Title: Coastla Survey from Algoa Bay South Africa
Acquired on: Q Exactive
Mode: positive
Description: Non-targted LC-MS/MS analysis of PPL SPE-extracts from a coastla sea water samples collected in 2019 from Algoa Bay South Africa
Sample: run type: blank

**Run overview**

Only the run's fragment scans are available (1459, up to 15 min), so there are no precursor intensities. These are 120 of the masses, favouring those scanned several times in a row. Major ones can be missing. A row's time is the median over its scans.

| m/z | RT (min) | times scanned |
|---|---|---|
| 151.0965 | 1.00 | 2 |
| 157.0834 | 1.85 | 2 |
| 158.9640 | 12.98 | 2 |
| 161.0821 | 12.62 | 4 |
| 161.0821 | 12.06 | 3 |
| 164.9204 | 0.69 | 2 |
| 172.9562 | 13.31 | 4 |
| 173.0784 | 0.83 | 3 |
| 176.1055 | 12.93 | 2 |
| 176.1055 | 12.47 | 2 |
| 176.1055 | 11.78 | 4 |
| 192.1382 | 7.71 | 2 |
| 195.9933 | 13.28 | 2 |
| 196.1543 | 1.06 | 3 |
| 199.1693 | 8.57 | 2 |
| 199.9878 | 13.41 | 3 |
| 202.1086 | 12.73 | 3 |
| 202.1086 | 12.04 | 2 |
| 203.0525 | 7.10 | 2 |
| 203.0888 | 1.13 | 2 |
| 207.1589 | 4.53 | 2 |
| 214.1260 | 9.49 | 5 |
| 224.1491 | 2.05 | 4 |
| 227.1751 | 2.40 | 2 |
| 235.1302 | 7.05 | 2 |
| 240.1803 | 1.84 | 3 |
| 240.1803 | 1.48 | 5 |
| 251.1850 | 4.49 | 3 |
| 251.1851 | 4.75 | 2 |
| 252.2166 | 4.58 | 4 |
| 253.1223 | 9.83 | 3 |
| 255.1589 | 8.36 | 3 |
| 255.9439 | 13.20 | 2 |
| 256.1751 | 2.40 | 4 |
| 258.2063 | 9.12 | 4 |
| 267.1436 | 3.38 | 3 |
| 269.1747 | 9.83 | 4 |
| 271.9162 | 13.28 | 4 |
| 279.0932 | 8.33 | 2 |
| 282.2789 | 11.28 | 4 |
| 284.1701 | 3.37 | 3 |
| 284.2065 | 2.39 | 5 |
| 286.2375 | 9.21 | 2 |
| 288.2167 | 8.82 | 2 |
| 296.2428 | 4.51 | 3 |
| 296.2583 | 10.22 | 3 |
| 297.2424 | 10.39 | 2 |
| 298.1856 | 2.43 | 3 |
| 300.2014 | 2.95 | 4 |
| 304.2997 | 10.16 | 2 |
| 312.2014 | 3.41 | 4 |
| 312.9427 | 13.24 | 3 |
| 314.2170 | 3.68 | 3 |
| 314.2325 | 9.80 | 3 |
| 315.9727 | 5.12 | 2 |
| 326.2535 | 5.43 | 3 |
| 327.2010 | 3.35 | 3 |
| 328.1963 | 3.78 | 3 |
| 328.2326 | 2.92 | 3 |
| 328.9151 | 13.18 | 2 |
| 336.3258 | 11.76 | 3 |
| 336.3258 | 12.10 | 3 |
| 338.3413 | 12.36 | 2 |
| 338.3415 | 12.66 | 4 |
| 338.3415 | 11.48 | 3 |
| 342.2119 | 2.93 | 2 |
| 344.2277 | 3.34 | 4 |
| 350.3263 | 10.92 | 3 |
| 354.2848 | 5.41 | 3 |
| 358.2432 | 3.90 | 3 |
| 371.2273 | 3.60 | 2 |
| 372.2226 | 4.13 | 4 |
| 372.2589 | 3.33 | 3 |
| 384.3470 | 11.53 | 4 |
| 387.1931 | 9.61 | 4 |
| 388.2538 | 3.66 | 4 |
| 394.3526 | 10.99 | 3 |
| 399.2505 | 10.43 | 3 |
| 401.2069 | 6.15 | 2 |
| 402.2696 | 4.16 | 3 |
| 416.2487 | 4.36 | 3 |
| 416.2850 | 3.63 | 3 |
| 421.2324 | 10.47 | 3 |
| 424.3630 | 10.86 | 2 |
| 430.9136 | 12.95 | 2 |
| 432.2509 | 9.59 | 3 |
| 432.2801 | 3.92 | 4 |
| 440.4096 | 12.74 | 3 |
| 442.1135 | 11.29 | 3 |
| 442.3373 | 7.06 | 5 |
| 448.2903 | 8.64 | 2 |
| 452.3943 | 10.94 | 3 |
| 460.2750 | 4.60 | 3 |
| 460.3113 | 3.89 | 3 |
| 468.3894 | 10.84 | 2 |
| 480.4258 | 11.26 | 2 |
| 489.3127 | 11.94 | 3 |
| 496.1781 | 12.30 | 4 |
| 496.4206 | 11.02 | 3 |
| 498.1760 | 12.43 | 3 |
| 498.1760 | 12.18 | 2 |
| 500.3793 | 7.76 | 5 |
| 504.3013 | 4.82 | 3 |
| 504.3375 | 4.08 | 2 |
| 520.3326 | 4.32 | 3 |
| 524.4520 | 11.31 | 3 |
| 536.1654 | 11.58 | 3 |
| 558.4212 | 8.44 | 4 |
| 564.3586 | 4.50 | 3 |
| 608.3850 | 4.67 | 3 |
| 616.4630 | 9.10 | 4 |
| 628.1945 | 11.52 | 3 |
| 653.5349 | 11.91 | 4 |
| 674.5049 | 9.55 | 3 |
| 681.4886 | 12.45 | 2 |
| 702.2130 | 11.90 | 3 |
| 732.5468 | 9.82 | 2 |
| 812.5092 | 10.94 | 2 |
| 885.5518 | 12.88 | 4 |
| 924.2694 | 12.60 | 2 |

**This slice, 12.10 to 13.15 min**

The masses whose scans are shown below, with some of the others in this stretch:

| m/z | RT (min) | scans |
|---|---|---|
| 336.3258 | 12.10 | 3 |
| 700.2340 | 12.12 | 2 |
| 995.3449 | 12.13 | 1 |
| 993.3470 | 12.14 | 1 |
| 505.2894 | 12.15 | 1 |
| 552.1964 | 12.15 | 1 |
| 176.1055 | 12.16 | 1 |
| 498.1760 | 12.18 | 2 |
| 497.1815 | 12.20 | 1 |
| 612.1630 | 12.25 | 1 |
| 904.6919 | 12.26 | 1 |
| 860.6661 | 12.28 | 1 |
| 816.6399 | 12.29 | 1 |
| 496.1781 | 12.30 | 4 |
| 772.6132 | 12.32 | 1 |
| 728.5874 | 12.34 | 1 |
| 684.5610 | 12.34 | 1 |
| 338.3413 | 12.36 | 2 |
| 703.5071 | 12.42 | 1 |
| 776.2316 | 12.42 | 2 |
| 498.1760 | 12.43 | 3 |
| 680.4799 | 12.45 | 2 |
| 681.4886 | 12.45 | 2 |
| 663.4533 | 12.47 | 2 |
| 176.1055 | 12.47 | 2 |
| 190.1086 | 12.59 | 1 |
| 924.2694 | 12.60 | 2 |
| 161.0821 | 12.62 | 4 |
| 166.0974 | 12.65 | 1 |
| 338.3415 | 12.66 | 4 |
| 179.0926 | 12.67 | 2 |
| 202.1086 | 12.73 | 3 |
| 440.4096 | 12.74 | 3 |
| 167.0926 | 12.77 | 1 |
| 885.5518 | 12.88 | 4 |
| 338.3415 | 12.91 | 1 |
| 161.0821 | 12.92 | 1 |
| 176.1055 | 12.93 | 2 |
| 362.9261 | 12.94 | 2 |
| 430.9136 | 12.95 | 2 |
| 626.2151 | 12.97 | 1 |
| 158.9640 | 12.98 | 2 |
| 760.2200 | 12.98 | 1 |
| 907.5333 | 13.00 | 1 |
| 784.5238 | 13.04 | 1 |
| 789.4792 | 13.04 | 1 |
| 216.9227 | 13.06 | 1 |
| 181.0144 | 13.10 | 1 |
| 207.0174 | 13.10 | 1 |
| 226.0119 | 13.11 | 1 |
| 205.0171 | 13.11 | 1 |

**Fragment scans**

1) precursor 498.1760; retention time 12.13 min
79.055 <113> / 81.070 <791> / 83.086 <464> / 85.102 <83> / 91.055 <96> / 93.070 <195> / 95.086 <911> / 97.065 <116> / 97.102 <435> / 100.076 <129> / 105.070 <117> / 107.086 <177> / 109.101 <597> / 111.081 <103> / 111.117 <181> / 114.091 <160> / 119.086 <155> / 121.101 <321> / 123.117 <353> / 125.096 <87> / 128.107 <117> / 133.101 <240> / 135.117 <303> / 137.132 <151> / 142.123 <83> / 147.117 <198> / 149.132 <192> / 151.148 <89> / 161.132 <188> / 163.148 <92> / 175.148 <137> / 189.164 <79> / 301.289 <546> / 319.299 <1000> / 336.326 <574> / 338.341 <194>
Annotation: Low-mass fragments fit 151.148 C11H19+, 149.132 C11H17+, 147.117 C11H15+, 142.123 C8H16NO+, 137.132 C10H17+, 135.117 C10H15+, 133.101 C10H13+, 128.107 C7H14NO+, 125.096 C8H13O+, 123.117 C9H15+, 121.101 C9H13+, 119.086 C9H11+, 114.091 C6H12NO+, 111.117 C8H15+, 111.081 C7H11O+, 109.101 C8H13+, 107.086 C8H11+, 105.070 C8H9+, 100.076 C5H10NO+, 97.102 C7H13+, 97.065 C6H9O+, 95.086 C7H11+, 93.070 C7H9+, 91.055 C7H7+, 85.102 C6H13+, 83.086 C6H11+, 81.070 C6H9+, 79.055 C6H7+.

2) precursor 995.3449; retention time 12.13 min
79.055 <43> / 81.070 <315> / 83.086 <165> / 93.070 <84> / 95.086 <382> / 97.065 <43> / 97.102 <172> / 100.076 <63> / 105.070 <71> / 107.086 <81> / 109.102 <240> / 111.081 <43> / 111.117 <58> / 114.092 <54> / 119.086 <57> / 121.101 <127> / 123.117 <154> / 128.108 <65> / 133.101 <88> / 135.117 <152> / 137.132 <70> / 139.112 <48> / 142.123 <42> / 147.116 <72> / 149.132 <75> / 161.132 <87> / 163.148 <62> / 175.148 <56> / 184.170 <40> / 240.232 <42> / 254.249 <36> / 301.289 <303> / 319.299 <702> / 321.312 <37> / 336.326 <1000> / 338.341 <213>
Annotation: Low-mass fragments fit 163.148 C12H19+, 161.132 C12H17+, 137.132 C10H17+, 135.117 C10H15+, 133.101 C10H13+, 128.108 C7H14NO+, 123.117 C9H15+, 121.101 C9H13+, 119.086 C9H11+, 114.092 C6H12NO+, 111.117 C8H15+, 109.102 C8H13+, 107.086 C8H11+, 105.070 C8H9+, 100.076 C5H10NO+, 97.102 C7H13+, 95.086 C7H11+, 93.070 C7H9+, 83.086 C6H11+, 81.070 C6H9+.

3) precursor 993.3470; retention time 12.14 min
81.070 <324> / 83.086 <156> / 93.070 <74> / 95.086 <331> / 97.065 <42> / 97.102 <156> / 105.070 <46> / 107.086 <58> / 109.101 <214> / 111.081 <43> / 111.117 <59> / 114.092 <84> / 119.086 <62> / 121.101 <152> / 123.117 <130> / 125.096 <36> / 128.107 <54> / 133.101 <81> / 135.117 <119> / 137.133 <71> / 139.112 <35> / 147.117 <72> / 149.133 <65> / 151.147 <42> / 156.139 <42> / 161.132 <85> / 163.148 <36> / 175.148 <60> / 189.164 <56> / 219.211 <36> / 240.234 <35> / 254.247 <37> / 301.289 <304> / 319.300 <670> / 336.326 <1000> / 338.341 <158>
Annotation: Low-mass fragments fit 149.133 C11H17+, 147.117 C11H15+, 137.133 C10H17+, 135.117 C10H15+, 133.101 C10H13+, 128.107 C7H14NO+, 123.117 C9H15+, 121.101 C9H13+, 119.086 C9H11+, 114.092 C6H12NO+, 111.117 C8H15+, 109.101 C8H13+, 107.086 C8H11+, 97.102 C7H13+, 95.086 C7H11+, 93.070 C7H9+, 83.086 C6H11+, 81.070 C6H9+.

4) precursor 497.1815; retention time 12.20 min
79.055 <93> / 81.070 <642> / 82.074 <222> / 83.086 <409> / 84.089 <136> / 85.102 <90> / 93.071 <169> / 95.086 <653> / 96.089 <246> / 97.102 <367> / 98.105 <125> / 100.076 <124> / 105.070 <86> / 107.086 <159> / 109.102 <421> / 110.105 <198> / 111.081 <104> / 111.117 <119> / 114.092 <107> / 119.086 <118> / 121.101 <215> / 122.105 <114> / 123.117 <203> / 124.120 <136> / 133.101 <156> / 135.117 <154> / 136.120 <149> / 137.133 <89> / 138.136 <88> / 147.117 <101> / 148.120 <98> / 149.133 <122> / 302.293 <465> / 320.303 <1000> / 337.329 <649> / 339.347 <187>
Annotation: Low-mass fragments fit 149.133 C11H17+, 137.133 C10H17+, 135.117 C10H15+, 133.101 C10H13+, 123.117 C9H15+, 121.101 C9H13+, 119.086 C9H11+, 114.092 C6H12NO+, 111.117 C8H15+, 111.081 C7H11O+, 109.102 C8H13+, 107.086 C8H11+, 105.070 C8H9+, 100.076 C5H10NO+, 97.102 C7H13+, 95.086 C7H11+, 93.071 C7H9+, 85.102 C6H13+, 83.086 C6H11+, 81.070 C6H9+, 79.055 C6H7+.

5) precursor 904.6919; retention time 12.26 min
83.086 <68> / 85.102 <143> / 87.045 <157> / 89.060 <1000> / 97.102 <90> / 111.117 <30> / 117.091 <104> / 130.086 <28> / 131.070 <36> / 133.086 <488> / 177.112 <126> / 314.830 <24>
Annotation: Ion C46H98NO15+, likely [M+NH4]+ of C46H94O15; structure open. Likely class: Organooxygen compounds.
Assigned peaks:
177.112 C8H17O4+
133.086 C6H13O3+
117.091 C6H13O2+
97.102 C7H13+
89.060 C4H9O2+
87.045 C4H7O2+
85.102 C6H13+
83.086 C6H11+
Ranked candidates for C46H94O15 [M+NH4]+:
CCCCCCCCCCCCCCCCCCOCCOCCOCCOCCOCCOCCOCCOCCOCCOCCOCCOCCOCCOCCO: 48%
none of these: 52%

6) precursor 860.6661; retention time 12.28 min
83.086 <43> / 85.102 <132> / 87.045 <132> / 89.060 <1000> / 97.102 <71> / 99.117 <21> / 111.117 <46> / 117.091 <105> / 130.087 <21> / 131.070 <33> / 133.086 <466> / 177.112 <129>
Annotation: [M+NH4]+ of C44H90O14; a weak lead is CCCCCCCCCCCCCCCCCCOCCOCCOCCOCCOCCOCCOCCOCCOCCOCCOCCOCCOCCO or something close to it. Likely class: Organooxygen compounds.
Assigned peaks:
177.112 C8H17O4+
133.086 C6H13O3+
117.091 C6H13O2+
111.117 C8H15+
97.102 C7H13+
89.060 C4H9O2+
87.045 C4H7O2+
85.102 C6H13+
83.086 C6H11+

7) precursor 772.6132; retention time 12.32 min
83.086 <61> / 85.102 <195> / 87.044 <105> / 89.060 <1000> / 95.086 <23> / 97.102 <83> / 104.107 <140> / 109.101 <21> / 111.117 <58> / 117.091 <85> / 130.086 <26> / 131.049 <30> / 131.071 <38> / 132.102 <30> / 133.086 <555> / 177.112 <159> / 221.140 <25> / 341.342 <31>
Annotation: [M+NH4]+ of C40H82O12; a weak lead is CCCCCCCCCCCCCCCCCCOCCOCCOCCOCCOCCOCCOCCOCCOCCOCCOCCO or something close to it. Likely class: Organooxygen compounds.
Assigned peaks:
177.112 C8H17O4+
133.086 C6H13O3+
117.091 C6H13O2+
111.117 C8H15+
97.102 C7H13+
89.060 C4H9O2+
87.044 C4H7O2+
85.102 C6H13+
83.086 C6H11+

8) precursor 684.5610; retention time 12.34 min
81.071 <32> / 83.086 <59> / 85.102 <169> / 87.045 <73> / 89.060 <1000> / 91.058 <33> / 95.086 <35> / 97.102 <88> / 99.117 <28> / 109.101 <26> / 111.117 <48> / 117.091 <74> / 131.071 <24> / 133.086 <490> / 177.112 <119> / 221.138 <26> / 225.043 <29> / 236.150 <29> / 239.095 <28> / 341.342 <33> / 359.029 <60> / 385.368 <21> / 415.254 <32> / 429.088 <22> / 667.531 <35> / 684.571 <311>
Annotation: [M+NH4]+ of C36H74O10; probably CCCCCCCCCCCCCCCCCCOCCOCCOCCOCCOCCOCCOCCOCCOCCO or a near isomer. Likely class: Organooxygen compounds.
Assigned peaks:
684.571 C36H78NO10+ (precursor)
117.091 C6H13O2+
111.117 C8H15+
97.102 C7H13+
87.045 C4H7O2+
85.102 C6H13+
83.086 C6H11+

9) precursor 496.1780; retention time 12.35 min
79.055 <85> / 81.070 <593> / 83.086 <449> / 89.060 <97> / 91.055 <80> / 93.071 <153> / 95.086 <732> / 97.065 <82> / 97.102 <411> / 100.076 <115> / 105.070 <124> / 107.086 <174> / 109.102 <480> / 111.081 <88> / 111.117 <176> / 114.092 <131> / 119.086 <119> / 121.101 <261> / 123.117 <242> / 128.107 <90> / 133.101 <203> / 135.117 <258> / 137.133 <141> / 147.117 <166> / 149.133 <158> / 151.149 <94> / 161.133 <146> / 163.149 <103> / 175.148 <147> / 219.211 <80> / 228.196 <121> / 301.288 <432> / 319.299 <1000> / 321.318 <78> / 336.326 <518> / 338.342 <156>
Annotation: Low-mass fragments fit 163.149 C12H19+, 161.133 C12H17+, 151.149 C11H19+, 149.133 C11H17+, 147.117 C11H15+, 137.133 C10H17+, 135.117 C10H15+, 133.101 C10H13+, 128.107 C7H14NO+, 123.117 C9H15+, 121.101 C9H13+, 119.086 C9H11+, 114.092 C6H12NO+, 111.117 C8H15+, 111.081 C7H11O+, 109.102 C8H13+, 107.086 C8H11+, 105.070 C8H9+, 100.076 C5H10NO+, 97.102 C7H13+, 97.065 C6H9O+, 95.086 C7H11+, 93.071 C7H9+, 91.055 C7H7+, 89.060 C4H9O2+, 83.086 C6H11+, 81.070 C6H9+.

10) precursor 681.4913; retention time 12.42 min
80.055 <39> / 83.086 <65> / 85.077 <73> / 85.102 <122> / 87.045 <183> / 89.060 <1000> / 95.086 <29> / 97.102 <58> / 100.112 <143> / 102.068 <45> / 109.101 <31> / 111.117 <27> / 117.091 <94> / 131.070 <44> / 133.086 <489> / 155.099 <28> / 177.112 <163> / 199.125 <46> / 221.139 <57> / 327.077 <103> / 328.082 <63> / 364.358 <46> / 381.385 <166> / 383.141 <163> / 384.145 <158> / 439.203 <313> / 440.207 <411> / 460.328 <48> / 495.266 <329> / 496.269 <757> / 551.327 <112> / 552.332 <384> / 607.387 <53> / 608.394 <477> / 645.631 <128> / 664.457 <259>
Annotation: Low-mass fragments fit 133.086 C6H13O3+, 117.091 C6H13O2+, 100.112 C6H14N+, 97.102 C7H13+, 89.060 C4H9O2+, 87.045 C4H7O2+, 85.102 C6H13+, 85.077 C4H9N2+, 83.086 C6H11+. Possible markers: 133.086 (polyethylene glycol unit), 89.060 (polyethylene glycol unit).

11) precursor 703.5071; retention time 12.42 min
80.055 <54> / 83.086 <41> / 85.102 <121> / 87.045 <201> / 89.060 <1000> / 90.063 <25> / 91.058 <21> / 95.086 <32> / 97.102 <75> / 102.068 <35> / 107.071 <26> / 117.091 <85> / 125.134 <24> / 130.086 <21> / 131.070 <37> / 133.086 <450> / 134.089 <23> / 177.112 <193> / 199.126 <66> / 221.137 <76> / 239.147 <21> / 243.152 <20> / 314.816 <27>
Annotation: Low-mass fragments fit 133.086 C6H13O3+, 117.091 C6H13O2+, 97.102 C7H13+, 89.060 C4H9O2+, 87.045 C4H7O2+, 85.102 C6H13+. Possible markers: 133.086 (polyethylene glycol unit), 89.060 (polyethylene glycol unit).

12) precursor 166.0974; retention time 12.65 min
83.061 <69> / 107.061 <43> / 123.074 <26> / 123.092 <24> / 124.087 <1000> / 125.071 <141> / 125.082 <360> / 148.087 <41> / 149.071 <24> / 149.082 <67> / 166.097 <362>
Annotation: Ion C8H12N3O+, likely [M+H]+ of C8H11N3O; structure open.
Assigned peaks:
166.097 C8H12N3O+ (precursor)
148.087 C8H10N3+ (H2O lost)
125.071 C6H9N2O+ (C2H3N lost)
124.087 C6H10N3+ (C2H2O lost)
107.061 C6H7N2+ (C2H5NO lost)
83.061 C4H7N2+ (C4H5NO lost)
Ranked candidates for C8H11N3O [M+H]+:
N-(2,5-dimethylpyrimidin-4-yl)acetamide, CC(=O)Nc1nc(C)ncc1C (in silico): 9%
CC(=O)Nc1cnc(C)nc1C (in silico): 4%
CC(=O)Nc1nc(C)cnc1C (in silico): 4%
none of these: 83%

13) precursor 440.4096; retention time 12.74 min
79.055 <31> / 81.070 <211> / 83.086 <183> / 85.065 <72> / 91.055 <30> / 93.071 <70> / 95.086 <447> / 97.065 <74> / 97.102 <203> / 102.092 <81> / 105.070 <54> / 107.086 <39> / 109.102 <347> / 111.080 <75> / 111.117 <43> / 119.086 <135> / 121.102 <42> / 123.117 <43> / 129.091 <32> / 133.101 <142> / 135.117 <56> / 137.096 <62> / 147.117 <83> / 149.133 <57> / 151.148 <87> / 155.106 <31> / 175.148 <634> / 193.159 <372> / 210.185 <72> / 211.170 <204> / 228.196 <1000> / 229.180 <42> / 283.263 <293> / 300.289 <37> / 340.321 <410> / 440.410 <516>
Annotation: Ion formula probably C27H54NO3+. A better scan would help confirm this.
Assigned peaks:
440.410 C27H54NO3+ (precursor)
229.180 C13H25O3+
228.196 C13H26NO2+
211.170 C13H23O2+
210.185 C13H24NO+
193.159 C13H21O+
175.148 C13H19+
151.148 C11H19+
149.133 C11H17+
147.117 C11H15+
137.096 C9H13O+
135.117 C10H15+
133.101 C10H13+
123.117 C9H15+
121.102 C9H13+
119.086 C9H11+
111.117 C8H15+
111.080 C7H11O+
109.102 C8H13+
105.070 C8H9+
102.092 C5H12NO+
97.102 C7H13+
97.065 C6H9O+
95.086 C7H11+
93.071 C7H9+
85.065 C5H9O+
83.086 C6H11+
81.070 C6H9+

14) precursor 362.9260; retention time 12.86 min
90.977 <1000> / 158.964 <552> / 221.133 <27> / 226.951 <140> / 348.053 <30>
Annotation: Reads as salt cluster ion.

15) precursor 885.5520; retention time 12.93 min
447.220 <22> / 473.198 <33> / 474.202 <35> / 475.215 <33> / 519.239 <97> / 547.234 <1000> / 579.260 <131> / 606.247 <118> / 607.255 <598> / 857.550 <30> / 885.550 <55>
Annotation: [M+H]+ of C55H72N4O6; a weak lead is Pheophytin-b, C=Cc1c(C)c2cc3nc(c4c5[nH]c(cc6nc(cc1[nH]2)C(C=O)=C6CC)c(C)c5C(=O)C4C(=O)OC)C(CCC(=O)OCC=C(C)CCCC(C)CCCC(C)CCCC(C)C)C3C or something close to it. Likely class: Tetrapyrroles and derivatives.
Assigned peaks:
885.550 C55H73N4O6+ (precursor)
607.255 C35H35N4O6+
606.247 C35H34N4O6+•
547.234 C33H31N4O4+
519.239 C32H31N4O3+

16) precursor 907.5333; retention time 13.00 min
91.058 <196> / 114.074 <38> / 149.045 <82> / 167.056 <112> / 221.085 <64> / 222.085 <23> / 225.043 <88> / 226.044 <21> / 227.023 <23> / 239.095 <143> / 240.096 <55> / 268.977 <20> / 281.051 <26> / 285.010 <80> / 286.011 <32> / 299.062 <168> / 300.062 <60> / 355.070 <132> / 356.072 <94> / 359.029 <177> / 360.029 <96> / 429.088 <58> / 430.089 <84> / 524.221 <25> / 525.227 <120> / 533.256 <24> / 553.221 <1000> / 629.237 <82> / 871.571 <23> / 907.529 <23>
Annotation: [M+Na]+ of C55H72N4O6; a weak lead is Pheophytin-b, C=Cc1c(C)c2cc3nc(c4c5[nH]c(cc6nc(cc1[nH]2)C(C=O)=C6CC)c(C)c5C(=O)C4C(=O)OC)C(CCC(=O)OCC=C(C)CCCC(C)CCCC(C)CCCC(C)C)C3C or something close to it. Likely class: Tetrapyrroles and derivatives. This ion alone may not settle the call.
Assigned peaks:
907.529 C55H72N4NaO6+ (precursor)
553.221 C33H30N4NaO3+
355.070 C19H12N2NaO4+
300.062 C14H10N3O5+
239.095 C15H13NO2+•
167.056 C5H11O6+

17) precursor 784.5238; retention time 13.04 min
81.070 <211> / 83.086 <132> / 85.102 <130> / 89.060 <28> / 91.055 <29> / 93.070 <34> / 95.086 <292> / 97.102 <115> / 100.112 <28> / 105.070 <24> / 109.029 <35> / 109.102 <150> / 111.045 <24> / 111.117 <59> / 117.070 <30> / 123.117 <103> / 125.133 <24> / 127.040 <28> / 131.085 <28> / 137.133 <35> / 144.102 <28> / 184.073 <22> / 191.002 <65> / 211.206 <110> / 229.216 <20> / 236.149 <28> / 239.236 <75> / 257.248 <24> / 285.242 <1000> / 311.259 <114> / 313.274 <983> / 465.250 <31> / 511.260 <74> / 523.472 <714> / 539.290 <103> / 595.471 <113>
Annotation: Level 3: SQDG 14:0_16:0 | C39H74O12S | [M+NH4]+.
Assigned peaks:
539.290 C25H47O10S+
523.472 C33H63O4+
311.259 C19H35O3+
285.242 C17H33O3+
211.206 C14H27O+
191.002 C6H7O5S+
123.117 C9H15+
111.117 C8H15+
109.102 C8H13+
97.102 C7H13+
95.086 C7H11+
85.102 C6H13+
83.086 C6H11+
81.070 C6H9+

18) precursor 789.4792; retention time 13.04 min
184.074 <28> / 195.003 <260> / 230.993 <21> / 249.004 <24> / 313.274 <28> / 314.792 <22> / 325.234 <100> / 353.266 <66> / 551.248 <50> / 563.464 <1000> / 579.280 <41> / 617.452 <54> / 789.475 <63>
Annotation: Comes out with scan 17, and together they fit one molecule, C39H74O12S, as [M+NH4]+ there and [M+Na]+ here. Tentatively the lipid SQDG 30:0 (C39H74O12S, [M+Na]+).
Assigned peaks:
789.475 C39H74NaO12S+ (precursor)
353.266 C19H38NaO4+

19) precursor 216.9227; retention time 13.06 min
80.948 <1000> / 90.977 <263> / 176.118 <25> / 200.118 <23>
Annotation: Reads as inorganic or metal-containing ion.

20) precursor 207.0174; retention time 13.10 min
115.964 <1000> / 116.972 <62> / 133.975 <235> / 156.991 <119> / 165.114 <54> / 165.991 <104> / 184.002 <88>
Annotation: Reads as inorganic or metal-containing ion. A better scan would help confirm this.

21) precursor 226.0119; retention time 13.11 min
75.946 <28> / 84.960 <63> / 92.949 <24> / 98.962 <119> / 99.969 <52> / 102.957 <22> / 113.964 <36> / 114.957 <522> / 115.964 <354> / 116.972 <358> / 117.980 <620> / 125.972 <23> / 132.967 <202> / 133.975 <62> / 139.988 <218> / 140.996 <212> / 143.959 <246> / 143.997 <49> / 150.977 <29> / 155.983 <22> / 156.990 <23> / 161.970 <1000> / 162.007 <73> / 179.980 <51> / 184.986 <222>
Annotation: Reads as inorganic or metal-containing ion.

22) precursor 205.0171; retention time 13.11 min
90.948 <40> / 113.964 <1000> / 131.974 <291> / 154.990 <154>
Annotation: Reads as inorganic or metal-containing ion.

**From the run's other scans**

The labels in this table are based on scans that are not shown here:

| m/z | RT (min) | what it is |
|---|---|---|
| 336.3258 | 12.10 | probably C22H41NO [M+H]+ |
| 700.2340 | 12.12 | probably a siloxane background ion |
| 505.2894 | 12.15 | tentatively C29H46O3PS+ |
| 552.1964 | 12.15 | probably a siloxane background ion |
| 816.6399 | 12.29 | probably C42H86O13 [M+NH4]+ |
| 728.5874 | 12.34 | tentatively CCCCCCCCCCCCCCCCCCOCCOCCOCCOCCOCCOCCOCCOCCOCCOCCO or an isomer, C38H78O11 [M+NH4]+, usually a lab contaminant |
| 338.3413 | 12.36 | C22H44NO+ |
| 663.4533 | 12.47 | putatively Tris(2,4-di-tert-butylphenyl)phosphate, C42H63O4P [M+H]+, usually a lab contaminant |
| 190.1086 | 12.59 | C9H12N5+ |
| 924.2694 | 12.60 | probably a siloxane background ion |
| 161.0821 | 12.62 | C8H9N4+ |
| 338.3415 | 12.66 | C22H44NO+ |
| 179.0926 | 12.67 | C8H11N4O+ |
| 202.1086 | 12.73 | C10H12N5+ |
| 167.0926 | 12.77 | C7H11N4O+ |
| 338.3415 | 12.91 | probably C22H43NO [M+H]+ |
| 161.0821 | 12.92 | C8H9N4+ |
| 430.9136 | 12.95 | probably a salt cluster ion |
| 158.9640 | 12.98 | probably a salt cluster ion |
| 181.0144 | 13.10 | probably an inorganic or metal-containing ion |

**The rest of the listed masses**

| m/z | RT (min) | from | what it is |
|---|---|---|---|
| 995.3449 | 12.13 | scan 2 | unassigned |
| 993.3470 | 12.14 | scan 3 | unassigned |
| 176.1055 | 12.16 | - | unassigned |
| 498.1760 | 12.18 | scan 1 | unassigned |
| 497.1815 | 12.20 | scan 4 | unassigned |
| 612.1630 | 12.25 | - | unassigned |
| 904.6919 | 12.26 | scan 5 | probably C46H94O15 [M+NH4]+ |
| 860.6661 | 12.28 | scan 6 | tentatively CCCCCCCCCCCCCCCCCCOCCOCCOCCOCCOCCOCCOCCOCCOCCOCCOCCOCCOCCO or an isomer, C44H90O14 [M+NH4]+, usually a lab contaminant |
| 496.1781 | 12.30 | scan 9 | unassigned |
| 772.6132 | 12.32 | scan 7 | tentatively CCCCCCCCCCCCCCCCCCOCCOCCOCCOCCOCCOCCOCCOCCOCCOCCOCCO or an isomer, C40H82O12 [M+NH4]+, usually a lab contaminant |
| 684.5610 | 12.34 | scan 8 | likely CCCCCCCCCCCCCCCCCCOCCOCCOCCOCCOCCOCCOCCOCCOCCO or an isomer, C36H74O10 [M+NH4]+, usually a lab contaminant |
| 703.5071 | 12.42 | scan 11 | unassigned |
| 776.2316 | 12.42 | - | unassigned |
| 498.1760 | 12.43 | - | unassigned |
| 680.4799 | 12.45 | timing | probably [M+NH4]+ of the molecule that gives 663.4533 (putatively Tris(2,4-di-tert-butylphenyl)phosphate), usually a lab contaminant |
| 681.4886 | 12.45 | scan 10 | unassigned |
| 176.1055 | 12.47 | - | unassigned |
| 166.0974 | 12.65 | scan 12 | probably C8H11N3O [M+H]+ |
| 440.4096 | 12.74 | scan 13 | tentatively C27H54NO3+ |
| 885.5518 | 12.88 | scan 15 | tentatively Pheophytin-b or an isomer, C55H72N4O6 [M+H]+ |
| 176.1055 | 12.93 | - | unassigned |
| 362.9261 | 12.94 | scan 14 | probably a salt cluster ion |
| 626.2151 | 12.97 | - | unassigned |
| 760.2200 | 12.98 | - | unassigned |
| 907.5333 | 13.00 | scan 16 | tentatively Pheophytin-b or an isomer, C55H72N4O6 [M+Na]+ |
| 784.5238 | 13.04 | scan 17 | SQDG 14:0_16:0, C39H74O12S [M+NH4]+ |
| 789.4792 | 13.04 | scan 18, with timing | probably [M+Na]+ of the molecule that gives 784.5238 (SQDG 14:0_16:0) |
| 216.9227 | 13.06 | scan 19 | probably an inorganic or metal-containing ion |
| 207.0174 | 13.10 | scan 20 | probably an inorganic or metal-containing ion |
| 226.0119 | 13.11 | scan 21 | probably an inorganic or metal-containing ion |
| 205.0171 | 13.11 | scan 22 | probably an inorganic or metal-containing ion |

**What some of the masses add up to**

- At 12.47 min, 2 masses probably come from one molecule, putatively Tris(2,4-di-tert-butylphenyl)phosphate (C42H63O4P), usually a lab contaminant: 663.4533 [M+H]+ and 680.4799 [M+NH4]+.
- At 13.04 min, 2 masses probably come from one molecule, SQDG 14:0_16:0 (C39H74O12S): 784.5238 [M+NH4]+ and 789.4792 [M+Na]+.